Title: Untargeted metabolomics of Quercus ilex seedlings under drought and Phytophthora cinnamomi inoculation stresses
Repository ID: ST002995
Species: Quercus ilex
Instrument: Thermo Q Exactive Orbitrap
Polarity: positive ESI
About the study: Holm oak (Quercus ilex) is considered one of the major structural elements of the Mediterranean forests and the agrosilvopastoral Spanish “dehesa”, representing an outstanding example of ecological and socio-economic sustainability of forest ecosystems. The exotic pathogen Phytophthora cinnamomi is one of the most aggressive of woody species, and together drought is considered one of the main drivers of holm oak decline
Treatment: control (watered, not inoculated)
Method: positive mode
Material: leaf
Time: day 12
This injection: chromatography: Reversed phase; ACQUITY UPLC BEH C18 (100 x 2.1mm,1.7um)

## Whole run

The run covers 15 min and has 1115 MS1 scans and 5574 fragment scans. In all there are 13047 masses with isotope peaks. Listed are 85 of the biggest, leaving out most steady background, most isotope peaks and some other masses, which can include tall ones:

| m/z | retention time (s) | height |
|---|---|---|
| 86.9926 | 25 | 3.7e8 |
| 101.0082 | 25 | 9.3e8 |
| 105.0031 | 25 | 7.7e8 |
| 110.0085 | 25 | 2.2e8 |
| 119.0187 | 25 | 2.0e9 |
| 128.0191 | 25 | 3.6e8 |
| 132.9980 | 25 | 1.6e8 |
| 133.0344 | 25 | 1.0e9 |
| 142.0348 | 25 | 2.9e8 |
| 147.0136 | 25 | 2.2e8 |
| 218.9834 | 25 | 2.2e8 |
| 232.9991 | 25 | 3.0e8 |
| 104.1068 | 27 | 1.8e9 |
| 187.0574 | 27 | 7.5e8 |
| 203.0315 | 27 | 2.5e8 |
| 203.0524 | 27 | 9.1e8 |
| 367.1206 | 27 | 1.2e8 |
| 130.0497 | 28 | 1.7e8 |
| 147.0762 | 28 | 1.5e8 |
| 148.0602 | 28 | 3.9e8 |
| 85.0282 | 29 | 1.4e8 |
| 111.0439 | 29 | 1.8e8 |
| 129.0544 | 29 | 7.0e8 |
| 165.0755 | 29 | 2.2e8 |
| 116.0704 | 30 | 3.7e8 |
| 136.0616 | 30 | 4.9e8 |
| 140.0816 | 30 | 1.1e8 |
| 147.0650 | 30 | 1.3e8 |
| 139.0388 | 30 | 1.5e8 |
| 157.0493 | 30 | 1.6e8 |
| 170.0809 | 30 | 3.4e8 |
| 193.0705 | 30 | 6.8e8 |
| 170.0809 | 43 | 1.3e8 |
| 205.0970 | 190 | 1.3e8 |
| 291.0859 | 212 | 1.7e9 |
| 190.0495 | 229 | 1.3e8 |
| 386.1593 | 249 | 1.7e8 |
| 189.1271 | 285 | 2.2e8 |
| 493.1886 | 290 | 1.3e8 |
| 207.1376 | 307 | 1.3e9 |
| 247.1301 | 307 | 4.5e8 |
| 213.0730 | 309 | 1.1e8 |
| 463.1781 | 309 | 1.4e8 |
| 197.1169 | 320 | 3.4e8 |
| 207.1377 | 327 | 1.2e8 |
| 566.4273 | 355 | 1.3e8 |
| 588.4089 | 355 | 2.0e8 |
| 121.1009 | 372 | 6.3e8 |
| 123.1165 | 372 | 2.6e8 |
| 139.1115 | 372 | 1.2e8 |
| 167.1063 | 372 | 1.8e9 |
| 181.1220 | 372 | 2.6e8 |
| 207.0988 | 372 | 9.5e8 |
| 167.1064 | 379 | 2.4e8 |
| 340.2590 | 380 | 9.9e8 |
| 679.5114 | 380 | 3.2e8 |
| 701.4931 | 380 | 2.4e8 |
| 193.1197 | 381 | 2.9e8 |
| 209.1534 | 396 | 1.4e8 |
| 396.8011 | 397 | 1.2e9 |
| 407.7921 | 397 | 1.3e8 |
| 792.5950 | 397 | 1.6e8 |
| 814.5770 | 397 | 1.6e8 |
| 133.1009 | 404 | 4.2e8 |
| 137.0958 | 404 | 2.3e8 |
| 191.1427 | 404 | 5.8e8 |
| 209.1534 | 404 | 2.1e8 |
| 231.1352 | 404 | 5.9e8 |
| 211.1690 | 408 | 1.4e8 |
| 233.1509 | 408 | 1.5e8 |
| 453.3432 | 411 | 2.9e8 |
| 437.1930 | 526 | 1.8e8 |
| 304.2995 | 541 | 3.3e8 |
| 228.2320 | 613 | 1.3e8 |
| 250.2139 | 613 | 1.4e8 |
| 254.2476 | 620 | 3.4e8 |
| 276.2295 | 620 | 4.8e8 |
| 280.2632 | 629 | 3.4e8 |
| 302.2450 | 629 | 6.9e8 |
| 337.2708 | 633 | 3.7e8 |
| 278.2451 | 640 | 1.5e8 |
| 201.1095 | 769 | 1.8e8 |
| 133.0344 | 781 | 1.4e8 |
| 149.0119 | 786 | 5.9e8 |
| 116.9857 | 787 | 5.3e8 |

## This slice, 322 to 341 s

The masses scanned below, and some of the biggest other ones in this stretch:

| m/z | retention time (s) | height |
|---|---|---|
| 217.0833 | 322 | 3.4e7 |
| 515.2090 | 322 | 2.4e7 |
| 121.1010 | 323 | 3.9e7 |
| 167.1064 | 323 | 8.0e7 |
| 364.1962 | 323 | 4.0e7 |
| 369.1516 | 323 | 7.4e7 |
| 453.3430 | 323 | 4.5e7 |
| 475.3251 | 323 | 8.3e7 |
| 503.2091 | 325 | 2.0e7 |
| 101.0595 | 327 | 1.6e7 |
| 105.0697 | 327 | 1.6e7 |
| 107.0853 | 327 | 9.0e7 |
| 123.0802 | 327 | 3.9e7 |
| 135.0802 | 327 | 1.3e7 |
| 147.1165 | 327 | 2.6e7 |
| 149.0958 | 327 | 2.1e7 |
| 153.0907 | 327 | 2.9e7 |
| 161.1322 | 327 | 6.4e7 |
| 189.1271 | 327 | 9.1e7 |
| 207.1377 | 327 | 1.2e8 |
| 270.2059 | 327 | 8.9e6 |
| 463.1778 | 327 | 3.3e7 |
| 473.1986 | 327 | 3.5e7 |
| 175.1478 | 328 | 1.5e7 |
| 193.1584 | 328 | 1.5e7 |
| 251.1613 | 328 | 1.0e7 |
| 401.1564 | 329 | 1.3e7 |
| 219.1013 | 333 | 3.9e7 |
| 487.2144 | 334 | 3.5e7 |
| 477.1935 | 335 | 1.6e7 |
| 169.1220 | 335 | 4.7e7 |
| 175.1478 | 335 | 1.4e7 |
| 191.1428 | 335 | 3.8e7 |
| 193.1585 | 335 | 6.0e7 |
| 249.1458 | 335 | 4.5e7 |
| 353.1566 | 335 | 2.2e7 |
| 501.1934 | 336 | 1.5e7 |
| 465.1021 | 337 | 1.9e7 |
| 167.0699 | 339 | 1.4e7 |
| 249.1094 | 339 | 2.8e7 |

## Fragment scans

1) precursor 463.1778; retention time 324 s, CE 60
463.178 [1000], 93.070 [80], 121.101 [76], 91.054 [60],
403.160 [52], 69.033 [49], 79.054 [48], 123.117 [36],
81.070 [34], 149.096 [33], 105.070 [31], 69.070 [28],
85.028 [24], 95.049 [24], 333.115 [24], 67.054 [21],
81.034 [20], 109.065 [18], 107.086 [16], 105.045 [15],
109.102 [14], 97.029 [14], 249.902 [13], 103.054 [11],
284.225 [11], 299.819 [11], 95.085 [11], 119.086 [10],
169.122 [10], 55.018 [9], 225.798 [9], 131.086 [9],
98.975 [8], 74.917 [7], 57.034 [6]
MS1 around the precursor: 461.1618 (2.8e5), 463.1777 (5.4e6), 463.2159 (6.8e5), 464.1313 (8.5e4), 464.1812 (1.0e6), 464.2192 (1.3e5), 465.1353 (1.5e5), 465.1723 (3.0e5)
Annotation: Ranked ion formulas (unconfirmed): C18H32NaO12+, score 0.61; C16H27N6O10+, score 0.34. Top candidate: [M+Na]+ of C18H32O12. If C18H32NaO12+: fragments: 403.160 C18H27O10+, 333.115 C12H22NaO9+, 169.122 C10H17O2+, 149.096 C10H13O+, 131.086 C10H11+, 123.117 C9H15+, 121.101 C9H13+, 119.086 C9H11+, 109.102 C8H13+, 109.065 C7H9O+, 107.086 C8H11+, 105.070 C8H9+, 103.054 C8H7+, 97.029 C5H5O2+, 95.085 C7H11+, 95.049 C6H7O+, 93.070 C7H9+, 91.054 C7H7+, 85.028 C4H5O2+, 81.070 C6H9+, 81.034 C5H5O+, 79.054 C6H7+, 69.070 C5H9+, 69.033 C4H5O+, 67.054 C5H7+, 57.034 C3H5O+, 55.018 C3H3O+.

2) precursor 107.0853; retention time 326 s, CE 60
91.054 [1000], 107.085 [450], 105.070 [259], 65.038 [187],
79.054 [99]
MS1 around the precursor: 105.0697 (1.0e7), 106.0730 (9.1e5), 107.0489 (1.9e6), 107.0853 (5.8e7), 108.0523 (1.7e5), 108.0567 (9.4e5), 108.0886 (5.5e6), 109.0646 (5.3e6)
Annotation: Ion formula C8H11+; adduct and structure open.
Fragment ions: 107.085: precursor | 91.054: C7H7+ (loss of CH4) | 79.054: C6H7+ (loss of C2H4) | 65.038: C5H5+ (loss of C3H6)

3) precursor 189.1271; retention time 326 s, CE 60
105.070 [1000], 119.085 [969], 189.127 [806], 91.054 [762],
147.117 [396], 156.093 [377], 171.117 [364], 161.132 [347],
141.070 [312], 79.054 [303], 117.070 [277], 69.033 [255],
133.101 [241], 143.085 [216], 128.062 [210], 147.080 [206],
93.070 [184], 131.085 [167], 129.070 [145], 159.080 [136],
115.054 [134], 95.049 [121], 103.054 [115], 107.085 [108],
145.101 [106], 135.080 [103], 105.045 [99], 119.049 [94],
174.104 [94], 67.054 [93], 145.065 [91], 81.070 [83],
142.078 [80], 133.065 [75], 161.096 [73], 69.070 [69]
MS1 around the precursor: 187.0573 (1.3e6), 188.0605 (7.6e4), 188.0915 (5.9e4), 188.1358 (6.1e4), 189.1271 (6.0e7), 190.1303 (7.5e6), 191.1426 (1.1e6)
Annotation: Ion formula C13H17O+; adduct and structure open.
Fragment ions: 189.127: precursor | 171.117: C13H15+ (loss of H2O) | 161.132: C12H17+ (loss of CO) | 161.096: C11H13O+ (loss of C2H4) | 159.080: C11H11O+ (loss of C2H6) | 156.093: C12H12+• | 147.117: C11H15+ (loss of C2H2O) | 147.080: C10H11O+ (loss of C3H6) | 145.101: C11H13+ (loss of C2H4O) | 145.065: C10H9O+ (loss of C3H8) | 143.085: C11H11+ (loss of C2H6O) | 141.070: C11H9+ | 135.080: C9H11O+ (loss of C4H6) | 133.101: C10H13+ (loss of C3H4O) | 133.065: C9H9O+ (loss of C4H8) | 131.085: C10H11+ (loss of C3H6O) | 129.070: C10H9+ (loss of C3H8O) | 128.062: C10H8+• | 119.085: C9H11+ (loss of C4H6O) | 119.049: C8H7O+ (loss of C5H10) | 117.070: C9H9+ (loss of C4H8O) | 115.054: C9H7+ (loss of C4H10O) | 107.085: C8H11+ (loss of C5H6O) | 105.070: C8H9+ (loss of C5H8O) | 103.054: C8H7+ (loss of C5H10O) | 95.049: C6H7O+ (loss of C7H10) | 93.070: C7H9+ (loss of C6H8O) | 91.054: C7H7+ (loss of C6H10O) | 81.070: C6H9+ (loss of C7H8O) | 79.054: C6H7+ (loss of C7H10O) | 69.070: C5H9+ (loss of C8H8O) | 69.033: C4H5O+ (loss of C9H12) | 67.054: C5H7+ (loss of C8H10O)

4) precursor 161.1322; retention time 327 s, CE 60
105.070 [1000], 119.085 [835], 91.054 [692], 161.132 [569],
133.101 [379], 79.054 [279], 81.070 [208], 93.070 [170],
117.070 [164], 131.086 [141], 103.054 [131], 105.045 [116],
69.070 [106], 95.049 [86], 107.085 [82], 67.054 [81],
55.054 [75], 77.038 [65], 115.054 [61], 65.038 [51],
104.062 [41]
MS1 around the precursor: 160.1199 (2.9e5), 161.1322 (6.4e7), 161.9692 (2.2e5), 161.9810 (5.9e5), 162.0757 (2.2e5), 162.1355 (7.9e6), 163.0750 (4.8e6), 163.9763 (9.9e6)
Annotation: Elutes with scan 3, whose fragments include this mass, so it may be a piece formed before the scan. From this scan alone: Ion formula C12H17+; adduct and structure open.
Fragment ions: 161.132: precursor | 133.101: C10H13+ (loss of C2H4) | 131.086: C10H11+ (loss of C2H6) | 119.085: C9H11+ (loss of C3H6) | 117.070: C9H9+ (loss of C3H8) | 107.085: C8H11+ (loss of C4H6) | 105.070: C8H9+ (loss of C4H8) | 103.054: C8H7+ (loss of C4H10) | 93.070: C7H9+ (loss of C5H8) | 91.054: C7H7+ (loss of C5H10) | 81.070: C6H9+ (loss of C6H8) | 79.054: C6H7+ (loss of C6H10) | 77.038: C6H5+ (loss of C6H12) | 69.070: C5H9+ (loss of C7H8) | 67.054: C5H7+ (loss of C7H10) | 65.038: C5H5+ (loss of C7H12) | 55.054: C4H7+ (loss of C8H10)

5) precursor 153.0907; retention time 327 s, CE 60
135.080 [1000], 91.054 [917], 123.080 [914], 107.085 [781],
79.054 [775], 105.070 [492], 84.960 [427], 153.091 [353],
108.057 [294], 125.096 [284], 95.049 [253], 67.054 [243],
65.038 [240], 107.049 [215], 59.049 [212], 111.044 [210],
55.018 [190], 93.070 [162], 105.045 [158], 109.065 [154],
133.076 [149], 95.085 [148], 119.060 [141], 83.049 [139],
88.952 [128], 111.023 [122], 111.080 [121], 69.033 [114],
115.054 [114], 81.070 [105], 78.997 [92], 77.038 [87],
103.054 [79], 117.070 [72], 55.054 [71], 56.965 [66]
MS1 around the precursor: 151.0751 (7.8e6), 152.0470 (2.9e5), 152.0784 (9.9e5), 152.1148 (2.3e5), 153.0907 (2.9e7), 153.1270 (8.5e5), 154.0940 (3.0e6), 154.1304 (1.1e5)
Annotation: Ion formula C9H13O2+; adduct and structure open.
Fragment ions: 153.091: precursor | 135.080: C9H11O+ (loss of H2O) | 125.096: C8H13O+ (loss of CO) | 123.080: C8H11O+ (loss of CH2O) | 117.070: C9H9+ (loss of 2 H2O) | 111.080: C7H11O+ (loss of C2H2O) | 111.044: C6H7O2+ (loss of C3H6) | 109.065: C7H9O+ (loss of C2H4O) | 108.057: C7H8O+• | 107.085: C8H11+ (loss of CH2O2) | 107.049: C7H7O+ (loss of C2H6O) | 105.070: C8H9+ (loss of CH4O2) | 103.054: C8H7+ | 95.085: C7H11+ (loss of C2H2O2) | 95.049: C6H7O+ (loss of C3H6O) | 93.070: C7H9+ (loss of C2H4O2) | 91.054: C7H7+ (loss of C2H6O2) | 83.049: C5H7O+ (loss of C4H6O) | 81.070: C6H9+ (loss of C3H4O2) | 79.054: C6H7+ (loss of C3H6O2) | 77.038: C6H5+ (loss of C3H8O2) | 69.033: C4H5O+ (loss of C5H8O) | 67.054: C5H7+ (loss of C4H6O2) | 65.038: C5H5+ (loss of C4H8O2) | 59.049: C3H7O+ (loss of C6H6O) | 55.054: C4H7+ (loss of C5H6O2) | 55.018: C3H3O+ (loss of C6H10O)

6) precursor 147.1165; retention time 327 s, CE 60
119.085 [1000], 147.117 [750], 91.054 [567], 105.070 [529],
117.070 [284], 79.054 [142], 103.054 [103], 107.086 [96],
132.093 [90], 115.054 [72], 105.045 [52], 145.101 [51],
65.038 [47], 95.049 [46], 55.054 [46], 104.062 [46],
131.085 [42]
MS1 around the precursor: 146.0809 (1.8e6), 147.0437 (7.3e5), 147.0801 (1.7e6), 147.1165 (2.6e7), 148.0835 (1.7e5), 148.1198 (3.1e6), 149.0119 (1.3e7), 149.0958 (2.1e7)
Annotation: Comes out with scan 3, whose fragments include this mass, so it may be a piece formed before the scan. Without that clue: Ion formula C11H15+; adduct and structure open.
Fragment ions: 147.117: precursor | 131.085: C10H11+ (loss of CH4) | 119.085: C9H11+ (loss of C2H4) | 117.070: C9H9+ (loss of C2H6) | 107.086: C8H11+ (loss of C3H4) | 105.070: C8H9+ (loss of C3H6) | 103.054: C8H7+ (loss of C3H8) | 91.054: C7H7+ (loss of C4H8) | 79.054: C6H7+ (loss of C5H8) | 65.038: C5H5+ (loss of C6H10) | 55.054: C4H7+ (loss of C7H8)

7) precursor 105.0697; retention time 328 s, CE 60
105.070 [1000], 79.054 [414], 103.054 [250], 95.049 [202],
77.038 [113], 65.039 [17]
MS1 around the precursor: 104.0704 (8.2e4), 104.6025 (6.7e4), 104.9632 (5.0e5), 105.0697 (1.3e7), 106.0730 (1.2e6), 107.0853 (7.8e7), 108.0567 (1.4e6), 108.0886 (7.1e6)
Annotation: Appears at about the same time as scan 3, which has this ion among its fragments, so it may be a piece formed before the scan. Going by this scan only: Ion formula C8H9+; adduct and structure open.
Fragment ions: 105.070: precursor | 79.054: C6H7+ (loss of C2H2) | 77.038: C6H5+ (loss of C2H4) | 65.039: C5H5+ (loss of C3H4)

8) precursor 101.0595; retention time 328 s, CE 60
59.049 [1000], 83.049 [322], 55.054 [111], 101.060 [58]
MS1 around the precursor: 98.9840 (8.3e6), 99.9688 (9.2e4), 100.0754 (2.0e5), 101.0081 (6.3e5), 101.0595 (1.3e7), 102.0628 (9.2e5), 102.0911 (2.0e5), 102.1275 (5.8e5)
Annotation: Ion formula C5H9O2+; adduct and structure open.
Fragment ions: 101.060: precursor | 83.049: C5H7O+ (loss of H2O) | 59.049: C3H7O+ (loss of C2H2O) | 55.054: C4H7+ (loss of CH2O2)

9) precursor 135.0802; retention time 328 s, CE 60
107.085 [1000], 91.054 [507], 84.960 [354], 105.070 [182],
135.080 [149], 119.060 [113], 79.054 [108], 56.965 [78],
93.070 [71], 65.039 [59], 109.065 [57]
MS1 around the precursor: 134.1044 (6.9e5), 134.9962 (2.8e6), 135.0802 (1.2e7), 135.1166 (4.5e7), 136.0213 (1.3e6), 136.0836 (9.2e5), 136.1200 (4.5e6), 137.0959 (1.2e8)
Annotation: Comes out with scan 3, whose fragments include this mass, so it may be a piece formed before the scan. Going by this scan only: C9H11O+; most likely C9H10O as [M+H]+. No structure assigned. Likely class: Benzene and substituted derivatives.
Possible structures for C9H10O [M+H]+ (probability): 3,4-Dimethylbenzaldehyde, Cc1ccc(C=O)cc1C, p=10% | 2,4-Dimethylbenzaldehyde, Cc1ccc(C=O)c(C)c1, p=10% | something else, p=80%
Fragment ions: 135.080: precursor | 109.065: C7H9O+ (loss of C2H2) | 107.085: C8H11+ (loss of CO) | 105.070: C8H9+ (loss of CH2O) | 93.070: C7H9+ (loss of C2H2O) | 91.054: C7H7+ (loss of C2H4O) | 79.054: C6H7+ (loss of C3H4O) | 65.039: C5H5+ (loss of C4H6O)

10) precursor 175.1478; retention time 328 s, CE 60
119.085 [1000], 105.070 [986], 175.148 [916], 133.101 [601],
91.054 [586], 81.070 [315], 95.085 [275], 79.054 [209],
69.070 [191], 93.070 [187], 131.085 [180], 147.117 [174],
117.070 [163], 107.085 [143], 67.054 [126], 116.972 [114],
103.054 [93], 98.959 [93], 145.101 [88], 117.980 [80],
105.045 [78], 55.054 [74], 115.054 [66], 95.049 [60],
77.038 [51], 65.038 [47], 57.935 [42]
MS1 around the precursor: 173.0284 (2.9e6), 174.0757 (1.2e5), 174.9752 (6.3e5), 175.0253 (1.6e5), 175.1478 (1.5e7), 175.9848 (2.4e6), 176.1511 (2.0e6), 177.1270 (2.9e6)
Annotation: Ion formula C13H19+; adduct and structure open.
Fragment ions: 175.148: precursor | 147.117: C11H15+ (loss of C2H4) | 145.101: C11H13+ (loss of C2H6) | 133.101: C10H13+ (loss of C3H6) | 131.085: C10H11+ (loss of C3H8) | 119.085: C9H11+ (loss of C4H8) | 117.070: C9H9+ (loss of C4H10) | 107.085: C8H11+ (loss of C5H8) | 105.070: C8H9+ (loss of C5H10) | 103.054: C8H7+ (loss of C5H12) | 95.085: C7H11+ (loss of C6H8) | 93.070: C7H9+ (loss of C6H10) | 91.054: C7H7+ (loss of C6H12) | 81.070: C6H9+ (loss of C7H10) | 79.054: C6H7+ (loss of C7H12) | 77.038: C6H5+ (loss of C7H14) | 69.070: C5H9+ (loss of C8H10) | 67.054: C5H7+ (loss of C8H12) | 65.038: C5H5+ (loss of C8H14) | 55.054: C4H7+ (loss of C9H12)

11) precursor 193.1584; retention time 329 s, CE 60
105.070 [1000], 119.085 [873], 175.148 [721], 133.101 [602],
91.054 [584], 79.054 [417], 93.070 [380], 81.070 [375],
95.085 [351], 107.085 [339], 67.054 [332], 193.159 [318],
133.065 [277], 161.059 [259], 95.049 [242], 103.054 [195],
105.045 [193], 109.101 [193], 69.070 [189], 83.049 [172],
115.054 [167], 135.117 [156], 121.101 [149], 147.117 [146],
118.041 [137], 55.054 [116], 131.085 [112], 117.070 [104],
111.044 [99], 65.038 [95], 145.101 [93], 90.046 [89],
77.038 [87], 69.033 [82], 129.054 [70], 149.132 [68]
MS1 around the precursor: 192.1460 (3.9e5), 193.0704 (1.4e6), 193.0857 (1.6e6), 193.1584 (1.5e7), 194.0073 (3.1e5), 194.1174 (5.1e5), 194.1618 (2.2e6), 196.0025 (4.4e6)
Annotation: Ion formula C13H21O+; adduct and structure open.
Fragment ions: 193.159: precursor | 175.148: C13H19+ (loss of H2O) | 149.132: C11H17+ (loss of C2H4O) | 147.117: C11H15+ (loss of C2H6O) | 145.101: C11H13+ | 135.117: C10H15+ (loss of C3H6O) | 133.101: C10H13+ (loss of C3H8O) | 131.085: C10H11+ | 121.101: C9H13+ (loss of C4H8O) | 119.085: C9H11+ (loss of C4H10O) | 109.101: C8H13+ (loss of C5H8O) | 107.085: C8H11+ (loss of C5H10O) | 105.070: C8H9+ (loss of C5H12O) | 103.054: C8H7+ | 95.085: C7H11+ (loss of C6H10O) | 95.049: C6H7O+ (loss of C7H14) | 93.070: C7H9+ (loss of C6H12O) | 91.054: C7H7+ (loss of C6H14O) | 83.049: C5H7O+ (loss of C8H14) | 81.070: C6H9+ (loss of C7H12O) | 79.054: C6H7+ (loss of C7H14O) | 77.038: C6H5+ (loss of C7H16O) | 69.070: C5H9+ (loss of C8H12O) | 69.033: C4H5O+ (loss of C9H16) | 67.054: C5H7+ (loss of C8H14O) | 65.038: C5H5+ (loss of C8H16O) | 55.054: C4H7+ (loss of C9H14O)

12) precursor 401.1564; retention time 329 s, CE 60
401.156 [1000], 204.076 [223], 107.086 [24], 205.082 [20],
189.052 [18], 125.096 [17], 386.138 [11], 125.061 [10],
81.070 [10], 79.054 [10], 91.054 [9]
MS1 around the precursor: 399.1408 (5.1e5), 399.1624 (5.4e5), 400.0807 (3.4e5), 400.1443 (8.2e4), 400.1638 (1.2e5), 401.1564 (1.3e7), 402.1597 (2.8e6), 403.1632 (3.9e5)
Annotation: C20H26NaO7+; most likely C20H26O7 as [M+Na]+. No structure assigned.
Possible structures for C20H26O7 [M+Na]+ (probability): 4,7,9,9'-Tetrahydroxy-3,3'-dimethoxy-8-O-4'-neolignan, COc1cc(C(O)C(CO)Oc2ccc(CCCO)cc2OC)ccc1O, p=48% | something else, p=52%
Fragment ions: 401.156: precursor | 204.076: C10H13NaO3+• | 189.052: C9H10NaO3+ | 125.096: C8H13O+ | 107.086: C8H11+ | 91.054: C7H7+ | 81.070: C6H9+ | 79.054: C6H7+

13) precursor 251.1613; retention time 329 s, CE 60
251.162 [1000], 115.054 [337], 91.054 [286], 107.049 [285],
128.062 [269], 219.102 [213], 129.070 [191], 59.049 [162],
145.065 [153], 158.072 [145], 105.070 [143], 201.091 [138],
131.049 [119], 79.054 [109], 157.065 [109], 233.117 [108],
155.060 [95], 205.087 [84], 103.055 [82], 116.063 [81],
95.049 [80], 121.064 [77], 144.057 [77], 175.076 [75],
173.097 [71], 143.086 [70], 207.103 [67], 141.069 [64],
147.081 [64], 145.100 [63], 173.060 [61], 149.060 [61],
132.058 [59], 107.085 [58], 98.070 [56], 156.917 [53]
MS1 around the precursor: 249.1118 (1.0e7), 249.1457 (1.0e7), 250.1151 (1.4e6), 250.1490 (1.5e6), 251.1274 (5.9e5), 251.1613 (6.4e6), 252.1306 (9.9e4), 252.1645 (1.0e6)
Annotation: By mass alone: 59.049 C3H7O+.

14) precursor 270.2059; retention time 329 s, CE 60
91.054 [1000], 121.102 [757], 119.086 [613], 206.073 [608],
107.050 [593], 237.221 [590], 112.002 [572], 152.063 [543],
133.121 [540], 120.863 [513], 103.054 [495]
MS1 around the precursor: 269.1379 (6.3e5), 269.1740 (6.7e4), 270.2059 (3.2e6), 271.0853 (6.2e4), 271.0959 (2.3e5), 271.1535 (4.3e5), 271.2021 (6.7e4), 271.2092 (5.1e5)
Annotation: Ion formula probably C15H28NO3+.
Fragment ions: 121.102: C9H13+ (loss of C6H15NO3) | 119.086: C9H11+ | 107.050: C7H7O+ | 103.054: C8H7+ | 91.054: C7H7+

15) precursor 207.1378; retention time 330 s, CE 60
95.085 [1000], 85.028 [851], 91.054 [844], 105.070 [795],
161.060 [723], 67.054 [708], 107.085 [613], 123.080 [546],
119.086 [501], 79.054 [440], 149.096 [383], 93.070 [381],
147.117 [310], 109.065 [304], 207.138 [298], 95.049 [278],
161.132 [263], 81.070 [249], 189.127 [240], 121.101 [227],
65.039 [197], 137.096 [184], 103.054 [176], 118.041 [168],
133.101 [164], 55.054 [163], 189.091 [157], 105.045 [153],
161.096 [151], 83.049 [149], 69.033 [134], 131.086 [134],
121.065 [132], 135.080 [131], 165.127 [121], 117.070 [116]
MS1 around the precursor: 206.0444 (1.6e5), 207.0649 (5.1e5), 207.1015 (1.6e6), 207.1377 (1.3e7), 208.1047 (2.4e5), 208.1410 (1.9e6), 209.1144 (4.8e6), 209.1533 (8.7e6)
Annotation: Ion formula C13H19O2+; adduct and structure open.
Fragment ions: 207.138: precursor | 189.127: C13H17O+ (loss of H2O) | 165.127: C11H17O+ (loss of C2H2O) | 161.132: C12H17+ (loss of CH2O2) | 161.096: C11H13O+ (loss of C2H6O) | 149.096: C10H13O+ (loss of C3H6O) | 147.117: C11H15+ (loss of C2H4O2) | 137.096: C9H13O+ (loss of C4H6O) | 135.080: C9H11O+ (loss of C4H8O) | 133.101: C10H13+ (loss of C3H6O2) | 131.086: C10H11+ (loss of C3H8O2) | 123.080: C8H11O+ (loss of C5H8O) | 121.101: C9H13+ (loss of C4H6O2) | 121.065: C8H9O+ (loss of C5H10O) | 119.086: C9H11+ (loss of C4H8O2) | 118.041: C8H6O+• | 117.070: C9H9+ (loss of C4H10O2) | 109.065: C7H9O+ (loss of C6H10O) | 107.085: C8H11+ (loss of C5H8O2) | 105.070: C8H9+ (loss of C5H10O2) | 103.054: C8H7+ (loss of C5H12O2) | 95.085: C7H11+ (loss of C6H8O2) | 95.049: C6H7O+ (loss of C7H12O) | 93.070: C7H9+ (loss of C6H10O2) | 91.054: C7H7+ (loss of C6H12O2) | 85.028: C4H5O2+ (loss of C9H14) | 83.049: C5H7O+ (loss of C8H12O) | 81.070: C6H9+ (loss of C7H10O2) | 79.054: C6H7+ (loss of C7H12O2) | 69.033: C4H5O+ (loss of C9H14O) | 67.054: C5H7+ (loss of C8H12O2) | 65.039: C5H5+ (loss of C8H14O2) | 55.054: C4H7+ (loss of C9H12O2)

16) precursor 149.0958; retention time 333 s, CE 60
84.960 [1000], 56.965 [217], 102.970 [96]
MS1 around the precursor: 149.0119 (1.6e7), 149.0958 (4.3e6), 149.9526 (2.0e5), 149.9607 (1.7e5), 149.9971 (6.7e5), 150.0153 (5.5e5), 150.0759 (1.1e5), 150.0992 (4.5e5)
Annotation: Ion formula probably C10H13O+. Possibly formed in the source. Much of the strong signal is not assigned to this ion. The spectrum may be mixed.

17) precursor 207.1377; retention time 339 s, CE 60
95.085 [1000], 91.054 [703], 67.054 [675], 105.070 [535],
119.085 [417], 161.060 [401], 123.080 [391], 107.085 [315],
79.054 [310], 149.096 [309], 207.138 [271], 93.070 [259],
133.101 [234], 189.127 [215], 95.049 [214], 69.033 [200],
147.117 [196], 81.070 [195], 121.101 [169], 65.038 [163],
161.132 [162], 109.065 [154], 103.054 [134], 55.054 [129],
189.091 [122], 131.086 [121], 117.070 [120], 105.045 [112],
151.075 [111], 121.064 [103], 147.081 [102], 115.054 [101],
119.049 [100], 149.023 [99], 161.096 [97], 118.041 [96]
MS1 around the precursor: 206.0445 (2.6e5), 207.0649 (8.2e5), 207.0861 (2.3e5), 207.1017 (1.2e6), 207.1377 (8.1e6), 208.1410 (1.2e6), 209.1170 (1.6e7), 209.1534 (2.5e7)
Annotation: Ion formula C13H19O2+; adduct and structure open.
Fragment ions: 207.138: precursor | 189.127: C13H17O+ (loss of H2O) | 161.132: C12H17+ (loss of CH2O2) | 161.096: C11H13O+ (loss of C2H6O) | 151.075: C9H11O2+ (loss of C4H8) | 149.096: C10H13O+ (loss of C3H6O) | 147.117: C11H15+ (loss of C2H4O2) | 147.081: C10H11O+ (loss of C3H8O) | 133.101: C10H13+ (loss of C3H6O2) | 131.086: C10H11+ (loss of C3H8O2) | 123.080: C8H11O+ (loss of C5H8O) | 121.101: C9H13+ (loss of C4H6O2) | 121.064: C8H9O+ (loss of C5H10O) | 119.085: C9H11+ (loss of C4H8O2) | 119.049: C8H7O+ (loss of C5H12O) | 117.070: C9H9+ (loss of C4H10O2) | 109.065: C7H9O+ (loss of C6H10O) | 107.085: C8H11+ (loss of C5H8O2) | 105.070: C8H9+ (loss of C5H10O2) | 103.054: C8H7+ (loss of C5H12O2) | 95.085: C7H11+ (loss of C6H8O2) | 95.049: C6H7O+ (loss of C7H12O) | 93.070: C7H9+ (loss of C6H10O2) | 91.054: C7H7+ (loss of C6H12O2) | 81.070: C6H9+ (loss of C7H10O2) | 79.054: C6H7+ (loss of C7H12O2) | 69.033: C4H5O+ (loss of C9H14O) | 67.054: C5H7+ (loss of C8H12O2) | 65.038: C5H5+ (loss of C8H14O2) | 55.054: C4H7+ (loss of C9H12O2)

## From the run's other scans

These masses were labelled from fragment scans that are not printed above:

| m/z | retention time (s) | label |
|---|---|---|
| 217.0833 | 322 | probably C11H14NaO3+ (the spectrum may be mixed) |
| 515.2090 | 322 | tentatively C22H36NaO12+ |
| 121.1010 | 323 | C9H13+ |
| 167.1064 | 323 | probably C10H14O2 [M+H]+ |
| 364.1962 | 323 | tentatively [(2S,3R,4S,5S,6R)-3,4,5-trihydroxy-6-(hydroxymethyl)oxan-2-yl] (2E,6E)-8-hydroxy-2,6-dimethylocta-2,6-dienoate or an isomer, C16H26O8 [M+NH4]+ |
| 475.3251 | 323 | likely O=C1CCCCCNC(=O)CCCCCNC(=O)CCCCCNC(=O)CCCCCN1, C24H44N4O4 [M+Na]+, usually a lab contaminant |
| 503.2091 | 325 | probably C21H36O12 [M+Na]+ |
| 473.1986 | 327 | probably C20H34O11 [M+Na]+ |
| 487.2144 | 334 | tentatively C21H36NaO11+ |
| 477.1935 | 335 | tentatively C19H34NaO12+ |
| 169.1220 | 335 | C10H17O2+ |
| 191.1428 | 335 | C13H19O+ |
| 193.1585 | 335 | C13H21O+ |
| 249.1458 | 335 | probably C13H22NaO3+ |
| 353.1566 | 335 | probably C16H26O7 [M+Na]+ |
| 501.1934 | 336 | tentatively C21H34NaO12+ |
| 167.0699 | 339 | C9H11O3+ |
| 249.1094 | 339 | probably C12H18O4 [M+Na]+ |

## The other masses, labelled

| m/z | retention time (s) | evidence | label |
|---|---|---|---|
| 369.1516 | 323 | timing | probably [M+Na]+ of the molecule that gives 364.1962 (C16H26O8) |
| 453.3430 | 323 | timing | probably [M+H]+ of the molecule that gives 475.3251 (likely O=C1CCCCCNC(=O)CCCCCNC(=O)CCCCCNC(=O)CCCCCN1), usually a lab contaminant |
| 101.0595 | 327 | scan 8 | C5H9O2+ |
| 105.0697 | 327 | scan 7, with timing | C8H9+, probably an in-source fragment of the molecule that gives 153.0907 (C9H13O2+) |
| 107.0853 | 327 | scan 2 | C8H11+ |
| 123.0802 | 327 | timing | probably an in-source fragment of the molecule that gives 153.0907 (C9H13O2+) |
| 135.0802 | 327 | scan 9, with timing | C9H11O+, probably an in-source fragment of the molecule that gives 153.0907 (C9H13O2+) |
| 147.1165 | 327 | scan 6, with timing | C11H15+, probably an in-source fragment of the molecule that gives 175.1478 (C13H19+) |
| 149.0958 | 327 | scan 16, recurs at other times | tentatively C10H13O+ (the spectrum may be mixed) (perhaps background, or a peak's tail) |
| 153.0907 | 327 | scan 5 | C9H13O2+ |
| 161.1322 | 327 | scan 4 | C12H17+ |
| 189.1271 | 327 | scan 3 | C13H17O+ |
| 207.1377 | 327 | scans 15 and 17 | C13H19O2+ |
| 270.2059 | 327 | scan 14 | tentatively C15H28NO3+ |
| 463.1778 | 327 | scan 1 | unassigned |
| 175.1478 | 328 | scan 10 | C13H19+ |
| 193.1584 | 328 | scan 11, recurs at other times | C13H21O+ (perhaps background, or a peak's tail) |
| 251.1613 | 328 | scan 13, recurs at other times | unassigned (perhaps background, or a peak's tail) |
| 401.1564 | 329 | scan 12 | probably C20H26O7 [M+Na]+ |
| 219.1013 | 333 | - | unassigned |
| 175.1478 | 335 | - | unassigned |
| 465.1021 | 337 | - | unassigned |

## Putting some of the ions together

- At 323 s, 2 masses probably come from one molecule, likely O=C1CCCCCNC(=O)CCCCCNC(=O)CCCCCNC(=O)CCCCCN1 (C24H44N4O4), usually a lab contaminant: 475.3251 [M+Na]+ and 453.3430 [M+H]+.
- At 323 s, 2 masses probably come from one molecule, tentatively [(2S,3R,4S,5S,6R)-3,4,5-trihydroxy-6-(hydroxymethyl)oxan-2-yl] (2E,6E)-8-hydroxy-2,6-dimethylocta-2,6-dienoate or an isomer (C16H26O8): 364.1962 [M+NH4]+ and 369.1516 [M+Na]+.